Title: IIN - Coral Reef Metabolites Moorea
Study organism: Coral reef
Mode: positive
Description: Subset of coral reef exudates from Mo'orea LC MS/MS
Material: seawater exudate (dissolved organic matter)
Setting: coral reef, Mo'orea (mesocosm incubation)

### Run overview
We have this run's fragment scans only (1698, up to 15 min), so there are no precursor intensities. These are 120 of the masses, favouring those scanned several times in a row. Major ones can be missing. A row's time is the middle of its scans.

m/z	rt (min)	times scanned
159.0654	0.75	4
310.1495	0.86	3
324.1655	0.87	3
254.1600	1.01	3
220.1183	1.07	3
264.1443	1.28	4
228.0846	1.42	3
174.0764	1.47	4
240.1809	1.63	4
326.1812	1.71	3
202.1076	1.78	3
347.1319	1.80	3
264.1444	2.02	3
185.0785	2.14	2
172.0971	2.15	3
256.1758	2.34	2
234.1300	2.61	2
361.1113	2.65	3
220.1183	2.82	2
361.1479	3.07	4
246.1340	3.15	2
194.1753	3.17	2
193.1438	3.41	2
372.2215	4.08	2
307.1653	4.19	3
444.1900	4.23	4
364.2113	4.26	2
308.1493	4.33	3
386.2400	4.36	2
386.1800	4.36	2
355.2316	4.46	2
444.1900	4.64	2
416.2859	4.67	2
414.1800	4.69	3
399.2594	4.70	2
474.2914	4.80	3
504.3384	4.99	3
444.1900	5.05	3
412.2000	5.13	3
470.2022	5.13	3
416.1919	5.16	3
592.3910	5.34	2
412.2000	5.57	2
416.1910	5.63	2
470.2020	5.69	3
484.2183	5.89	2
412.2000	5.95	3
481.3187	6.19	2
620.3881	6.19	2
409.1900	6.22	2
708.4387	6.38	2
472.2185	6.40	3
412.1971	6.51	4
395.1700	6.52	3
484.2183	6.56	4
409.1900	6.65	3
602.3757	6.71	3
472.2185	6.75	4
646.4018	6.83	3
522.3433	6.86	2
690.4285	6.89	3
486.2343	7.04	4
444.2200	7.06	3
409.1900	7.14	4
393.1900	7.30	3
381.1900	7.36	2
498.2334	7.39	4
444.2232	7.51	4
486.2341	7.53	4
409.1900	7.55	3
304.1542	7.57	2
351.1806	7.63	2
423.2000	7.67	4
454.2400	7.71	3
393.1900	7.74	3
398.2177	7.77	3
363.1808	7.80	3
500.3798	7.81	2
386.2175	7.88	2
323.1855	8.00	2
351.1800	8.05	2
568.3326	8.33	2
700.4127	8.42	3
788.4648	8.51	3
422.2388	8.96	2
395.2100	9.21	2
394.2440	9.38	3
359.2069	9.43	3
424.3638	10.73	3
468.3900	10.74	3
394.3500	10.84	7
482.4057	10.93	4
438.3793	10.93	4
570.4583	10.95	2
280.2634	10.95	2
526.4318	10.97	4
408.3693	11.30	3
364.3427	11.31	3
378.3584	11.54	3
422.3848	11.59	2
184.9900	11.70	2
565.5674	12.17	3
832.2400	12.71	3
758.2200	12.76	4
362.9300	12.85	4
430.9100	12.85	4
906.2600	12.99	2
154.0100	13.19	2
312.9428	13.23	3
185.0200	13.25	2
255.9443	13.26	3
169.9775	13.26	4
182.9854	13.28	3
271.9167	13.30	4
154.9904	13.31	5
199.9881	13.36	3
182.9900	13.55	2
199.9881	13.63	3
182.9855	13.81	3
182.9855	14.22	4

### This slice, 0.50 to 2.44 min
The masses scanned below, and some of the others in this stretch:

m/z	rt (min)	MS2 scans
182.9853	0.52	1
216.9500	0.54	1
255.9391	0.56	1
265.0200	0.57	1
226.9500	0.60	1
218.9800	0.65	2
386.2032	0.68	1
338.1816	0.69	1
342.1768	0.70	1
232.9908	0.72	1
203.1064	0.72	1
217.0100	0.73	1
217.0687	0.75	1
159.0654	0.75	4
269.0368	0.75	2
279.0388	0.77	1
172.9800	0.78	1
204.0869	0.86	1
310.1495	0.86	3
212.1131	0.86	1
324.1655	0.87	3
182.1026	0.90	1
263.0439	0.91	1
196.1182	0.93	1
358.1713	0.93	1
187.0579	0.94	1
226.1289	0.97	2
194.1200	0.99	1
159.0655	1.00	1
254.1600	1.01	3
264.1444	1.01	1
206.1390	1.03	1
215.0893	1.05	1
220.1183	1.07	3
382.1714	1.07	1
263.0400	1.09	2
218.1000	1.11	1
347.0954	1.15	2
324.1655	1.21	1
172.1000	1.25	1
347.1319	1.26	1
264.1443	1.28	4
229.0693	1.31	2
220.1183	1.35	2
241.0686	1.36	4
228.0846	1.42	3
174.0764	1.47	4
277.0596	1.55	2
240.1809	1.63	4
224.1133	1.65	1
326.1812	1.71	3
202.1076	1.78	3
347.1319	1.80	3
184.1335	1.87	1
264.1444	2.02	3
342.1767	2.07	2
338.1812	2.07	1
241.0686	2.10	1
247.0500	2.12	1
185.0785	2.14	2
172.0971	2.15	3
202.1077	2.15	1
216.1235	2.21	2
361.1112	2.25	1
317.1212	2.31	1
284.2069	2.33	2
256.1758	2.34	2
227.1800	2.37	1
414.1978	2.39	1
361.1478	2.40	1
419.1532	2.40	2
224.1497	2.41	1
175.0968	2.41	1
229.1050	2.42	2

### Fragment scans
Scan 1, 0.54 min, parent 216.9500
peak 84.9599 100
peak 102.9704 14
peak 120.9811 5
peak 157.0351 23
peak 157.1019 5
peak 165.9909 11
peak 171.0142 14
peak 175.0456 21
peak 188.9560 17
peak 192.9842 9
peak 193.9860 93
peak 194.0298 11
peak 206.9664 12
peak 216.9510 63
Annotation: Likely inorganic or metal-containing ion. This scan alone may not settle the call.

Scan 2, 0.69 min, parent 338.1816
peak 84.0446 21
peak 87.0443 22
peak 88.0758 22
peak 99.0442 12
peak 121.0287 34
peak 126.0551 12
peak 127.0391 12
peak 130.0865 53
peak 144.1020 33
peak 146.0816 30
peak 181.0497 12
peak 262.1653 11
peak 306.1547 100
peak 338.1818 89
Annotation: C14H28NO8+; most likely C14H27NO8 as [M+H]+. No structure assigned. Likely class: Organooxygen compounds. This scan alone may not settle the call.
Annotated peaks:
  84.0446 C4H6NO+
  87.0443 C4H7O2+
  88.0758 C4H10NO+
  99.0442 C5H7O2+
  121.0287 C7H5O2+
  126.0551 C6H8NO2+
  127.0391 C6H7O3+
  130.0865 C6H12NO2+
  144.1020 C7H14NO2+
  146.0816 C6H12NO3+
  181.0497 C9H9O4+
  262.1653 C12H24NO5+ (C2H4O3 lost)
  306.1547 C13H24NO7+ (CH4O lost)
  338.1818 precursor

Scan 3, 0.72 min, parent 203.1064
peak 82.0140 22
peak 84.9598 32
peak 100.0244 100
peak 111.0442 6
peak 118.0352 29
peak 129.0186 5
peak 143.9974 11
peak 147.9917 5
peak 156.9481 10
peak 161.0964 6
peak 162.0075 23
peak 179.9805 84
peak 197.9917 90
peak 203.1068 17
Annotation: Tentative composition C13H15O2+. Possibly formed in the source. Much of the strong signal is not assigned to this ion.

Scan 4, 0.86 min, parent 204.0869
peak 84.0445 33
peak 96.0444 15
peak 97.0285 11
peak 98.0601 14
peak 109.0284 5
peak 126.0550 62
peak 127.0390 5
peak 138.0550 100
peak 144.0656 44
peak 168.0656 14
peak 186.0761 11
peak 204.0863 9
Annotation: The ion is C8H14NO5+. Likely class: Organooxygen compounds. Possibly formed in the source.
Annotated peaks:
  84.0445 C4H6NO+
  96.0444 C5H6NO+
  97.0285 C5H5O2+
  98.0601 C5H8NO+
  109.0284 C6H5O2+
  126.0550 C6H8NO2+ (C2H6O3 lost)
  127.0390 C6H7O3+ (C2H7NO2 lost)
  138.0550 C7H8NO2+
  144.0656 C6H10NO3+ (C2H4O2 lost)
  168.0656 C8H10NO3+ (2 H2O lost)
  186.0761 C8H12NO4+ (H2O lost)
  204.0863 precursor

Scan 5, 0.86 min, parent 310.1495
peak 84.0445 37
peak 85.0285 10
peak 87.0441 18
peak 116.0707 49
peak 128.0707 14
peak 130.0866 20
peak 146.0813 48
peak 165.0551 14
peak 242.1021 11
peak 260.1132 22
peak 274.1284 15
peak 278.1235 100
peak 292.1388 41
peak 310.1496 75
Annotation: The ion is C12H24NO8+. Likely class: Organooxygen compounds.
Annotated peaks:
  84.0445 C4H6NO+
  85.0285 C4H5O2+
  87.0441 C4H7O2+
  116.0707 C5H10NO2+
  128.0707 C6H10NO2+
  130.0866 C6H12NO2+
  146.0813 C6H12NO3+
  165.0551 C9H9O3+
  242.1021 C11H16NO5+
  260.1132 C11H18NO6+
  274.1284 C12H20NO6+ (2 H2O lost)
  278.1235 C11H20NO7+ (CH4O lost)
  292.1388 C12H22NO7+ (H2O lost)
  310.1496 precursor

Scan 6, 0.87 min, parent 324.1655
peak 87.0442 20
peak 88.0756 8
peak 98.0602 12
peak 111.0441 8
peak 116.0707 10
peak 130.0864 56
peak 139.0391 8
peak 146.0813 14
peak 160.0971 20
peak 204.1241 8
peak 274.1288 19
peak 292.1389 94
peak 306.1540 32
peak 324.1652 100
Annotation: The ion is C13H26NO8+.
Annotated peaks:
  87.0442 C4H7O2+
  88.0756 C4H10NO+
  98.0602 C5H8NO+
  111.0441 C6H7O2+
  116.0707 C5H10NO2+
  130.0864 C6H12NO2+
  139.0391 C7H7O3+
  146.0813 C6H12NO3+
  160.0971 C7H14NO3+
  204.1241 C9H18NO4+
  274.1288 C12H20NO6+
  292.1389 C12H22NO7+ (CH4O lost)
  306.1540 C13H24NO7+ (H2O lost)
  324.1652 precursor

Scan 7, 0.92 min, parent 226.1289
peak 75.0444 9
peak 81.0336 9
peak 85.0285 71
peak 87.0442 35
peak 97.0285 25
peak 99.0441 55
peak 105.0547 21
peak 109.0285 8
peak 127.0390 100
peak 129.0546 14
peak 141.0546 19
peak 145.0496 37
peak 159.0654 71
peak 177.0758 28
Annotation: C8H20NO6+; most likely C8H16O6 as [M+NH4]+. No structure assigned. Likely class: Organooxygen compounds.
Annotated peaks:
  75.0444 C3H7O2+
  81.0336 C5H5O+
  85.0285 C4H5O2+
  87.0442 C4H7O2+
  97.0285 C5H5O2+
  99.0441 C5H7O2+
  105.0547 C4H9O3+
  109.0285 C6H5O2+
  127.0390 C6H7O3+
  129.0546 C6H9O3+
  141.0546 C7H9O3+
  145.0496 C6H9O4+
  159.0654 C7H11O4+
  177.0758 C7H13O5+

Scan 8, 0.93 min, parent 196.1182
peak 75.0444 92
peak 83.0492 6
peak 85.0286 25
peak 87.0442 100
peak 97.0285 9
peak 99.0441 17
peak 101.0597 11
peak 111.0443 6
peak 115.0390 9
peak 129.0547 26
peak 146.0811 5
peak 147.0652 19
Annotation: The ion is C7H18NO5+. Likely class: Organooxygen compounds.
Annotated peaks:
  75.0444 C3H7O2+
  83.0492 C5H7O+
  85.0286 C4H5O2+
  87.0442 C4H7O2+
  97.0285 C5H5O2+
  99.0441 C5H7O2+
  101.0597 C5H9O2+
  111.0443 C6H7O2+
  115.0390 C5H7O3+
  129.0547 C6H9O3+
  147.0652 C6H11O4+

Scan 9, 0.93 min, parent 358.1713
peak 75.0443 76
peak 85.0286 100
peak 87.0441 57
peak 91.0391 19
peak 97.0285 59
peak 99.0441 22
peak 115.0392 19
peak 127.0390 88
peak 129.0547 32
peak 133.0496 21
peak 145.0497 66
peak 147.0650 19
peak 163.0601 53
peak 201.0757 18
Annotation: C13H28NO10+; most likely C13H24O10 as [M+NH4]+. No structure assigned. Likely class: Organooxygen compounds.
Annotated peaks:
  75.0443 C3H7O2+
  85.0286 C4H5O2+
  87.0441 C4H7O2+
  91.0391 C3H7O3+
  97.0285 C5H5O2+
  99.0441 C5H7O2+
  115.0392 C5H7O3+
  127.0390 C6H7O3+
  129.0547 C6H9O3+
  133.0496 C5H9O4+
  145.0497 C6H9O4+
  147.0650 C6H11O4+
  163.0601 C6H11O5+

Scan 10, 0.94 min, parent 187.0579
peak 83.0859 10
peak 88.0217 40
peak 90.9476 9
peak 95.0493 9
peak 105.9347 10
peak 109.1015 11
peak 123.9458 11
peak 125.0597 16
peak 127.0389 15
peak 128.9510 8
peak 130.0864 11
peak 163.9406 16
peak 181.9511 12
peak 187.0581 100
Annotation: C6H12NaO5+; most likely C6H12O5 as [M+Na]+. No structure assigned.

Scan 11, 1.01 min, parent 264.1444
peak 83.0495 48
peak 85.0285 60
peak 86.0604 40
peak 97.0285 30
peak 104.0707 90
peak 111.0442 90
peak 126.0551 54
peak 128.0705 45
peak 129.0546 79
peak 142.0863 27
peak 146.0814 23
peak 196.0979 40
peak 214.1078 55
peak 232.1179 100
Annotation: C11H22NO6+; most likely C11H21NO6 as [M+H]+. No structure assigned. Likely class: Organooxygen compounds.
Annotated peaks:
  83.0495 C5H7O+
  85.0285 C4H5O2+
  86.0604 C4H8NO+
  97.0285 C5H5O2+
  104.0707 C4H10NO2+
  111.0442 C6H7O2+
  126.0551 C6H8NO2+
  128.0705 C6H10NO2+
  129.0546 C6H9O3+
  142.0863 C7H12NO2+
  146.0814 C6H12NO3+
  196.0979 C10H14NO3+
  214.1078 C10H16NO4+
  232.1179 C10H18NO5+ (CH4O lost)

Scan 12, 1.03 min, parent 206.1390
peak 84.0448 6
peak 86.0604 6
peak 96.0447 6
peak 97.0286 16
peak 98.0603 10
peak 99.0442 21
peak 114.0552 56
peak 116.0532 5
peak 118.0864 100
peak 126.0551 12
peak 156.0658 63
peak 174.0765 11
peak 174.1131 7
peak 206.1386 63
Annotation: The ion is C9H20NO4+.
Annotated peaks:
  84.0448 C4H6NO+
  86.0604 C4H8NO+
  96.0447 C5H6NO+
  97.0286 C5H5O2+
  98.0603 C5H8NO+
  99.0442 C5H7O2+
  118.0864 C5H12NO2+ (C4H8O2 lost)
  126.0551 C6H8NO2+
  174.1131 C8H16NO3+ (CH4O lost)
  206.1386 precursor

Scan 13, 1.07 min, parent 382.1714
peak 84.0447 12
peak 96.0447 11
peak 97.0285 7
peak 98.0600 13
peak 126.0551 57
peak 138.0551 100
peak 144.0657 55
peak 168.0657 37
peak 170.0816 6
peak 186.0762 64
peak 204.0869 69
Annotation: C15H28NO10+; most likely C15H27NO10 as [M+H]+. No structure assigned.
Annotated peaks:
  84.0447 C4H6NO+
  96.0447 C5H6NO+
  97.0285 C5H5O2+
  98.0600 C5H8NO+
  126.0551 C6H8NO2+
  138.0551 C7H8NO2+
  144.0657 C6H10NO3+
  168.0657 C8H10NO3+
  170.0816 C8H12NO3+
  186.0762 C8H12NO4+
  204.0869 C8H14NO5+

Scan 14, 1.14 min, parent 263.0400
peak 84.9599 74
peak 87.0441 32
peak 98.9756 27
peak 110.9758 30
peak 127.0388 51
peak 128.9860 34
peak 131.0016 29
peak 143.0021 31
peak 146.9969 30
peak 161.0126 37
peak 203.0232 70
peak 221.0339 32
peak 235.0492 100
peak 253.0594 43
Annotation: Low-mass fragments fit 127.0388 C6H7O3+, 87.0441 C4H7O2+. No confident formula. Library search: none.

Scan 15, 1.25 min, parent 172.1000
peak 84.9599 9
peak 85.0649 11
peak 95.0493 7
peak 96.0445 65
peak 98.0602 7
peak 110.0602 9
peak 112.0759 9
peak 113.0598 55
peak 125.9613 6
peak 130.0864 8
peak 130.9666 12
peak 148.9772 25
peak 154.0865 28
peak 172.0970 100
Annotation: No confident formula. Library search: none.

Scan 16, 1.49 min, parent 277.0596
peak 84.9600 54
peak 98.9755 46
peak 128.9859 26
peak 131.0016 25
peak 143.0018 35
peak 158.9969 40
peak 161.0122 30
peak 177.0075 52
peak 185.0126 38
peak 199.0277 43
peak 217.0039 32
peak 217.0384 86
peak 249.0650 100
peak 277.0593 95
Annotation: Probably not a sample metabolite as such: calcium adduct ion, CaC9H17O7+.

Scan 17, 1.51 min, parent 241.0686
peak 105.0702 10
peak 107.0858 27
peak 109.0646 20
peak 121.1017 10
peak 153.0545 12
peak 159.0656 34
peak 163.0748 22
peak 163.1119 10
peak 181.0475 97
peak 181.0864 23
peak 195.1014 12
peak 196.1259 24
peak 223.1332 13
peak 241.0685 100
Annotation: The ion is C9H14NaO6+.
Annotated peaks:
  105.0702 C8H9+
  109.0646 C7H9O+
  153.0545 C8H9O3+
  159.0656 C7H11O4+ (C2H3NaO2 lost)
  181.0475 C7H10NaO4+ (C2H4O2 lost)
  241.0685 precursor
Chance of each structure for C9H14O6 [M+Na]+:
  triacetin, CC(=O)OCC(COC(C)=O)OC(C)=O, p=24%
  none of these, p=76%

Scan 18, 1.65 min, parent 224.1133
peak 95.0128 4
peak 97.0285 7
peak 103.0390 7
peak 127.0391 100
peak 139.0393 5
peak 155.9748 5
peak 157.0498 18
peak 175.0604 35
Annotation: C8H18NO6+; most likely C8H14O6 as [M+NH4]+. No structure assigned.
Annotated peaks:
  95.0128 C5H3O2+
  97.0285 C5H5O2+
  103.0390 C4H7O3+
  127.0391 C6H7O3+
  139.0393 C7H7O3+
  157.0498 C7H9O4+
  175.0604 C7H11O5+

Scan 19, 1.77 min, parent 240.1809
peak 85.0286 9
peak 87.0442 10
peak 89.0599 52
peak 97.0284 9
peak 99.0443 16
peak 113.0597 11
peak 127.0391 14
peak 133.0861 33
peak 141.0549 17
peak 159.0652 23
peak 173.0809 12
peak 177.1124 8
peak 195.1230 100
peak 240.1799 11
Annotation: C10H26NO5+; most likely C10H22O5 as [M+NH4]+. No structure assigned.
Annotated peaks:
  85.0286 C4H5O2+
  87.0442 C4H7O2+
  89.0599 C4H9O2+
  97.0284 C5H5O2+
  99.0443 C5H7O2+
  113.0597 C6H9O2+
  177.1124 C8H17O4+
  195.1230 C8H19O5+ (C2H7N lost)
  240.1799 precursor

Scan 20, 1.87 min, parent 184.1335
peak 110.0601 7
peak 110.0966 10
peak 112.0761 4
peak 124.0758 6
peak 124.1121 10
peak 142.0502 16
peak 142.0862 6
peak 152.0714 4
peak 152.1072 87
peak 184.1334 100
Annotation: C10H18NO2+; most likely C10H17NO2 as [M+H]+. No structure assigned.
Annotated peaks:
  110.0601 C6H8NO+ (C4H10O lost)
  110.0966 C7H12N+ (C3H6O2 lost)
  112.0761 C6H10NO+ (C4H8O lost)
  124.0758 C7H10NO+ (C3H8O lost)
  124.1121 C8H14N+ (C2H4O2 lost)
  142.0862 C7H12NO2+ (C3H6 lost)
  152.1072 C9H14NO+ (CH4O lost)
  184.1334 precursor

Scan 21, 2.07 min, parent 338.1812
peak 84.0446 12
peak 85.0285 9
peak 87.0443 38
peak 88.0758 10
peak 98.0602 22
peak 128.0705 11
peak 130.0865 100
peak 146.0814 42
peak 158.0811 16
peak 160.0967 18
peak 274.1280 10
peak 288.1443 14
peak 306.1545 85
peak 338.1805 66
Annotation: The ion is C14H28NO8+. Likely class: Organooxygen compounds.
Annotated peaks:
  84.0446 C4H6NO+
  85.0285 C4H5O2+
  87.0443 C4H7O2+
  88.0758 C4H10NO+
  98.0602 C5H8NO+
  128.0705 C6H10NO2+
  130.0865 C6H12NO2+
  146.0814 C6H12NO3+
  158.0811 C7H12NO3+
  160.0967 C7H14NO3+
  274.1280 C12H20NO6+
  288.1443 C13H22NO6+
  306.1545 C13H24NO7+ (CH4O lost)
  338.1805 precursor

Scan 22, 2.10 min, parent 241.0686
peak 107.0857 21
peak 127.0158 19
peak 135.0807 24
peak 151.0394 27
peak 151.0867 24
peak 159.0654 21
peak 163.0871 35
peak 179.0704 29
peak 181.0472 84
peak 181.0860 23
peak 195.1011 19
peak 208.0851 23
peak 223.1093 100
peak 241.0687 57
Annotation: The ion is C9H14NaO6+. Much of the strong signal is not assigned to this ion.

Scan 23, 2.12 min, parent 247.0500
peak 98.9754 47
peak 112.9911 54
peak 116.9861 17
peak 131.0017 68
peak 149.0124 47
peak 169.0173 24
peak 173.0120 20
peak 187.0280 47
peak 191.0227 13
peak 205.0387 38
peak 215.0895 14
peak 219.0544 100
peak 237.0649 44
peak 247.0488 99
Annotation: Probably not a sample metabolite as such: calcium adduct ion, CaC9H14NO3Na+.

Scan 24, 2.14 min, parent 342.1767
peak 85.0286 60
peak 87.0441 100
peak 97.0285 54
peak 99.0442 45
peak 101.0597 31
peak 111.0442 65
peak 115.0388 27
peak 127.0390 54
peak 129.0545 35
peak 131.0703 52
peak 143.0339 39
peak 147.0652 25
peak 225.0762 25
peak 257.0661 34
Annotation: C13H28NO9+; most likely C13H24O9 as [M+NH4]+. No structure assigned. Likely class: Organooxygen compounds.
Annotated peaks:
  85.0286 C4H5O2+
  87.0441 C4H7O2+
  97.0285 C5H5O2+
  99.0442 C5H7O2+
  101.0597 C5H9O2+
  111.0442 C6H7O2+
  115.0388 C5H7O3+
  127.0390 C6H7O3+
  129.0545 C6H9O3+
  131.0703 C6H11O3+
  143.0339 C6H7O4+
  147.0652 C6H11O4+
  225.0762 C11H13O5+

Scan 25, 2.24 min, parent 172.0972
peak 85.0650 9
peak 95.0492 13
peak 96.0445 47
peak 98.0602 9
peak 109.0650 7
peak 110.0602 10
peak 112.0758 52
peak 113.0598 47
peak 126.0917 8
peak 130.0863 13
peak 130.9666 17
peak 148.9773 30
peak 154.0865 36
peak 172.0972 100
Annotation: The ion is C8H14NO3+.
Annotated peaks:
  85.0650 C5H9O+ (C3H5NO2 lost)
  95.0492 C6H7O+ (C2H7NO2 lost)
  96.0445 C5H6NO+ (C3H8O2 lost)
  98.0602 C5H8NO+ (C3H6O2 lost)
  109.0650 C7H9O+ (CH5NO2 lost)
  110.0602 C6H8NO+ (C2H6O2 lost)
  112.0758 C6H10NO+ (C2H4O2 lost)
  113.0598 C6H9O2+ (C2H5NO lost)
  126.0917 C7H12NO+ (CH2O2 lost)
  130.0863 C6H12NO2+ (C2H2O lost)
  154.0865 C8H12NO2+ (H2O lost)
  172.0972 precursor

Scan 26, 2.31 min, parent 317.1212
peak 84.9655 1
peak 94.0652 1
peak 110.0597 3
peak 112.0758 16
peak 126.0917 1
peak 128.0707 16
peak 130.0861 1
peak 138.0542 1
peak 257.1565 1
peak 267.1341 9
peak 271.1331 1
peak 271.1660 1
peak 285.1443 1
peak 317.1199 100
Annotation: Low-mass fragments fit 128.0707 C6H10NO2+, 126.0917 C7H12NO+, 112.0758 C6H10NO+, 94.0652 C6H8N+. No confident formula. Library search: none.

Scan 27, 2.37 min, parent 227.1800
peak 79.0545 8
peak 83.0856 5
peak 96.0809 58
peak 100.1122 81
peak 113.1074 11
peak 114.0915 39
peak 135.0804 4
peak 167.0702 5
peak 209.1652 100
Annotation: Low-mass fragments fit 79.0545 C6H7+. No confident formula. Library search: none.

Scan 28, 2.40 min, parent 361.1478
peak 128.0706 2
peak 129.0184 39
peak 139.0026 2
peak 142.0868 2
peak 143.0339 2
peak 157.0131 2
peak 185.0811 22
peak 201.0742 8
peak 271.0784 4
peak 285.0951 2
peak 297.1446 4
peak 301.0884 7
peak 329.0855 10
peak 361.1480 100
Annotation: Low-mass fragments fit 142.0868 C7H12NO2+, 129.0184 C5H5O4+, 128.0706 C6H10NO2+. No confident formula. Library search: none.

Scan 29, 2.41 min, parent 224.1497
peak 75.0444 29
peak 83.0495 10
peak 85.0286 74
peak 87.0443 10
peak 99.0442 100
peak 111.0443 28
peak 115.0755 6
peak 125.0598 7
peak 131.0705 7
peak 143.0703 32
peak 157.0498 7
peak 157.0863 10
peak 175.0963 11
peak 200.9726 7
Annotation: C9H22NO5+; most likely C9H18O5 as [M+NH4]+. No structure assigned. Likely class: Organooxygen compounds.
Annotated peaks:
  75.0444 C3H7O2+
  83.0495 C5H7O+
  85.0286 C4H5O2+
  87.0443 C4H7O2+
  99.0442 C5H7O2+
  111.0443 C6H7O2+
  115.0755 C6H11O2+
  125.0598 C7H9O2+
  131.0705 C6H11O3+
  143.0703 C7H11O3+
  157.0863 C8H13O3+
  175.0963 C8H15O4+

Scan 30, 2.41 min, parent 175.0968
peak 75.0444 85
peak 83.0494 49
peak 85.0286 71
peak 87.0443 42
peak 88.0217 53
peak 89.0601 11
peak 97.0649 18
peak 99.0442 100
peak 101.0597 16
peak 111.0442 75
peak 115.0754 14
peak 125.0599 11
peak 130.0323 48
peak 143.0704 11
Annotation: The ion is C8H15O4+.
Annotated peaks:
  75.0444 C3H7O2+
  83.0494 C5H7O+ (C3H8O3 lost)
  85.0286 C4H5O2+ (C4H10O2 lost)
  87.0443 C4H7O2+ (C4H8O2 lost)
  89.0601 C4H9O2+ (C4H6O2 lost)
  97.0649 C6H9O+ (C2H6O3 lost)
  99.0442 C5H7O2+ (C3H8O2 lost)
  101.0597 C5H9O2+ (C3H6O2 lost)
  111.0442 C6H7O2+
  115.0754 C6H11O2+ (C2H4O2 lost)
  125.0599 C7H9O2+
  143.0704 C7H11O3+ (CH4O lost)

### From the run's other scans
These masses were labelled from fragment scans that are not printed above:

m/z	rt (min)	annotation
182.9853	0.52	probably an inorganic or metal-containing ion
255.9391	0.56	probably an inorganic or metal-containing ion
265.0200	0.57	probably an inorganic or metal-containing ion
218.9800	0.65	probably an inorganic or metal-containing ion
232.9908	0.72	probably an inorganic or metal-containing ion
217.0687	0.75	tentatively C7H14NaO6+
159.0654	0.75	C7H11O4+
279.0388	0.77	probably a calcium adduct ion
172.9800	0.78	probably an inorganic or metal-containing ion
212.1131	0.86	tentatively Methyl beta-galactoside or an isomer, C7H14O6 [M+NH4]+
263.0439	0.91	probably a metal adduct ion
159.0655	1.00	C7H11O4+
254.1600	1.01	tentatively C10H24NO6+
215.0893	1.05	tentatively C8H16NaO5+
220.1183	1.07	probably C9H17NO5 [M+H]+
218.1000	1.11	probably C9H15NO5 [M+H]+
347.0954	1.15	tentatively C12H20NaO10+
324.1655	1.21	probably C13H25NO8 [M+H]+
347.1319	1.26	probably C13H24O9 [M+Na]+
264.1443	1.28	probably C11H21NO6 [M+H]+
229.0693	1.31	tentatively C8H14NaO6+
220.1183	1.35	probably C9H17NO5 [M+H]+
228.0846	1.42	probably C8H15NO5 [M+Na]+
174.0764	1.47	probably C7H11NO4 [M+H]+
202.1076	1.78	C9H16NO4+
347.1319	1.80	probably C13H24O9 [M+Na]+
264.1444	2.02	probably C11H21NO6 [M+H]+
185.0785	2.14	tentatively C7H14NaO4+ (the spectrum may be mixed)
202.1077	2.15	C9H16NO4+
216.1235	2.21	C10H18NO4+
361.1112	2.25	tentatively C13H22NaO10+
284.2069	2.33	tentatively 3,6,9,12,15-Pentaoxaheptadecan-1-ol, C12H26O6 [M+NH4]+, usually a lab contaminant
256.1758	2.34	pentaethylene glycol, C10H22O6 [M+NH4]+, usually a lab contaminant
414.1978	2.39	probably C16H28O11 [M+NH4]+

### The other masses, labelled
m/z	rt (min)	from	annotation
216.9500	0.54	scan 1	probably an inorganic or metal-containing ion
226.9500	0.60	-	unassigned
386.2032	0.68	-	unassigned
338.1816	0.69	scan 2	probably C14H27NO8 [M+H]+
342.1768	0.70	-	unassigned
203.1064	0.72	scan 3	tentatively C13H15O2+ (the spectrum may be mixed)
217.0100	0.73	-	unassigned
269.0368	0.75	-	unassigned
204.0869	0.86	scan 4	C8H14NO5+
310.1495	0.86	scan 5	C12H24NO8+
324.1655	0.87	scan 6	C13H26NO8+
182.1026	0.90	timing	probably [M+NH4]+ of the molecule that gives 187.0579 (C6H12O5)
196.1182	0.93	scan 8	C7H18NO5+
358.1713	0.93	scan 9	probably C13H24O10 [M+NH4]+
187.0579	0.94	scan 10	probably C6H12O5 [M+Na]+
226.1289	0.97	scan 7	probably C8H16O6 [M+NH4]+
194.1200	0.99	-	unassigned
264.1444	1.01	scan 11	probably C11H21NO6 [M+H]+
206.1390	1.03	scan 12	C9H20NO4+
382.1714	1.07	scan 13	probably C15H27NO10 [M+H]+
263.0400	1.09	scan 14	unassigned
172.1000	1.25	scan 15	unassigned
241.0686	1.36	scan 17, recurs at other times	C9H14NaO6+ (perhaps background, or a peak's tail)
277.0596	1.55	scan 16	probably a calcium adduct ion
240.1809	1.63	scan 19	probably C10H22O5 [M+NH4]+
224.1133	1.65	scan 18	probably C8H14O6 [M+NH4]+
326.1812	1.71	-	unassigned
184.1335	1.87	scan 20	probably C10H17NO2 [M+H]+
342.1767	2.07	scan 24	probably C13H24O9 [M+NH4]+
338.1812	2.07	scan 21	C14H28NO8+
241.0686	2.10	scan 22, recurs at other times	probably C9H14NaO6+ (the spectrum may be mixed) (perhaps background, or a peak's tail)
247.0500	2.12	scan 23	probably a calcium adduct ion
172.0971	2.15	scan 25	C8H14NO3+
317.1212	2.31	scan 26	unassigned
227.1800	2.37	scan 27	unassigned
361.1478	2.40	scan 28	unassigned
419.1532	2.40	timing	probably [M+Na]+ of the molecule that gives 414.1978 (C16H28O11)
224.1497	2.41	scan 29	probably C9H18O5 [M+NH4]+
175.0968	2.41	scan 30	C8H15O4+
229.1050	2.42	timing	probably [M+Na]+ of the molecule that gives 224.1497 (C9H18O5)

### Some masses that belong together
- At 0.94 min, 2 masses probably come from one molecule, C6H12O5: 187.0579 [M+Na]+ and 182.1026 [M+NH4]+.
- At 2.39 min, 2 masses probably come from one molecule, C16H28O11: 414.1978 [M+NH4]+ and 419.1532 [M+Na]+.
- At 2.41 min, 2 masses probably come from one molecule, C9H18O5: 224.1497 [M+NH4]+ and 229.1050 [M+Na]+.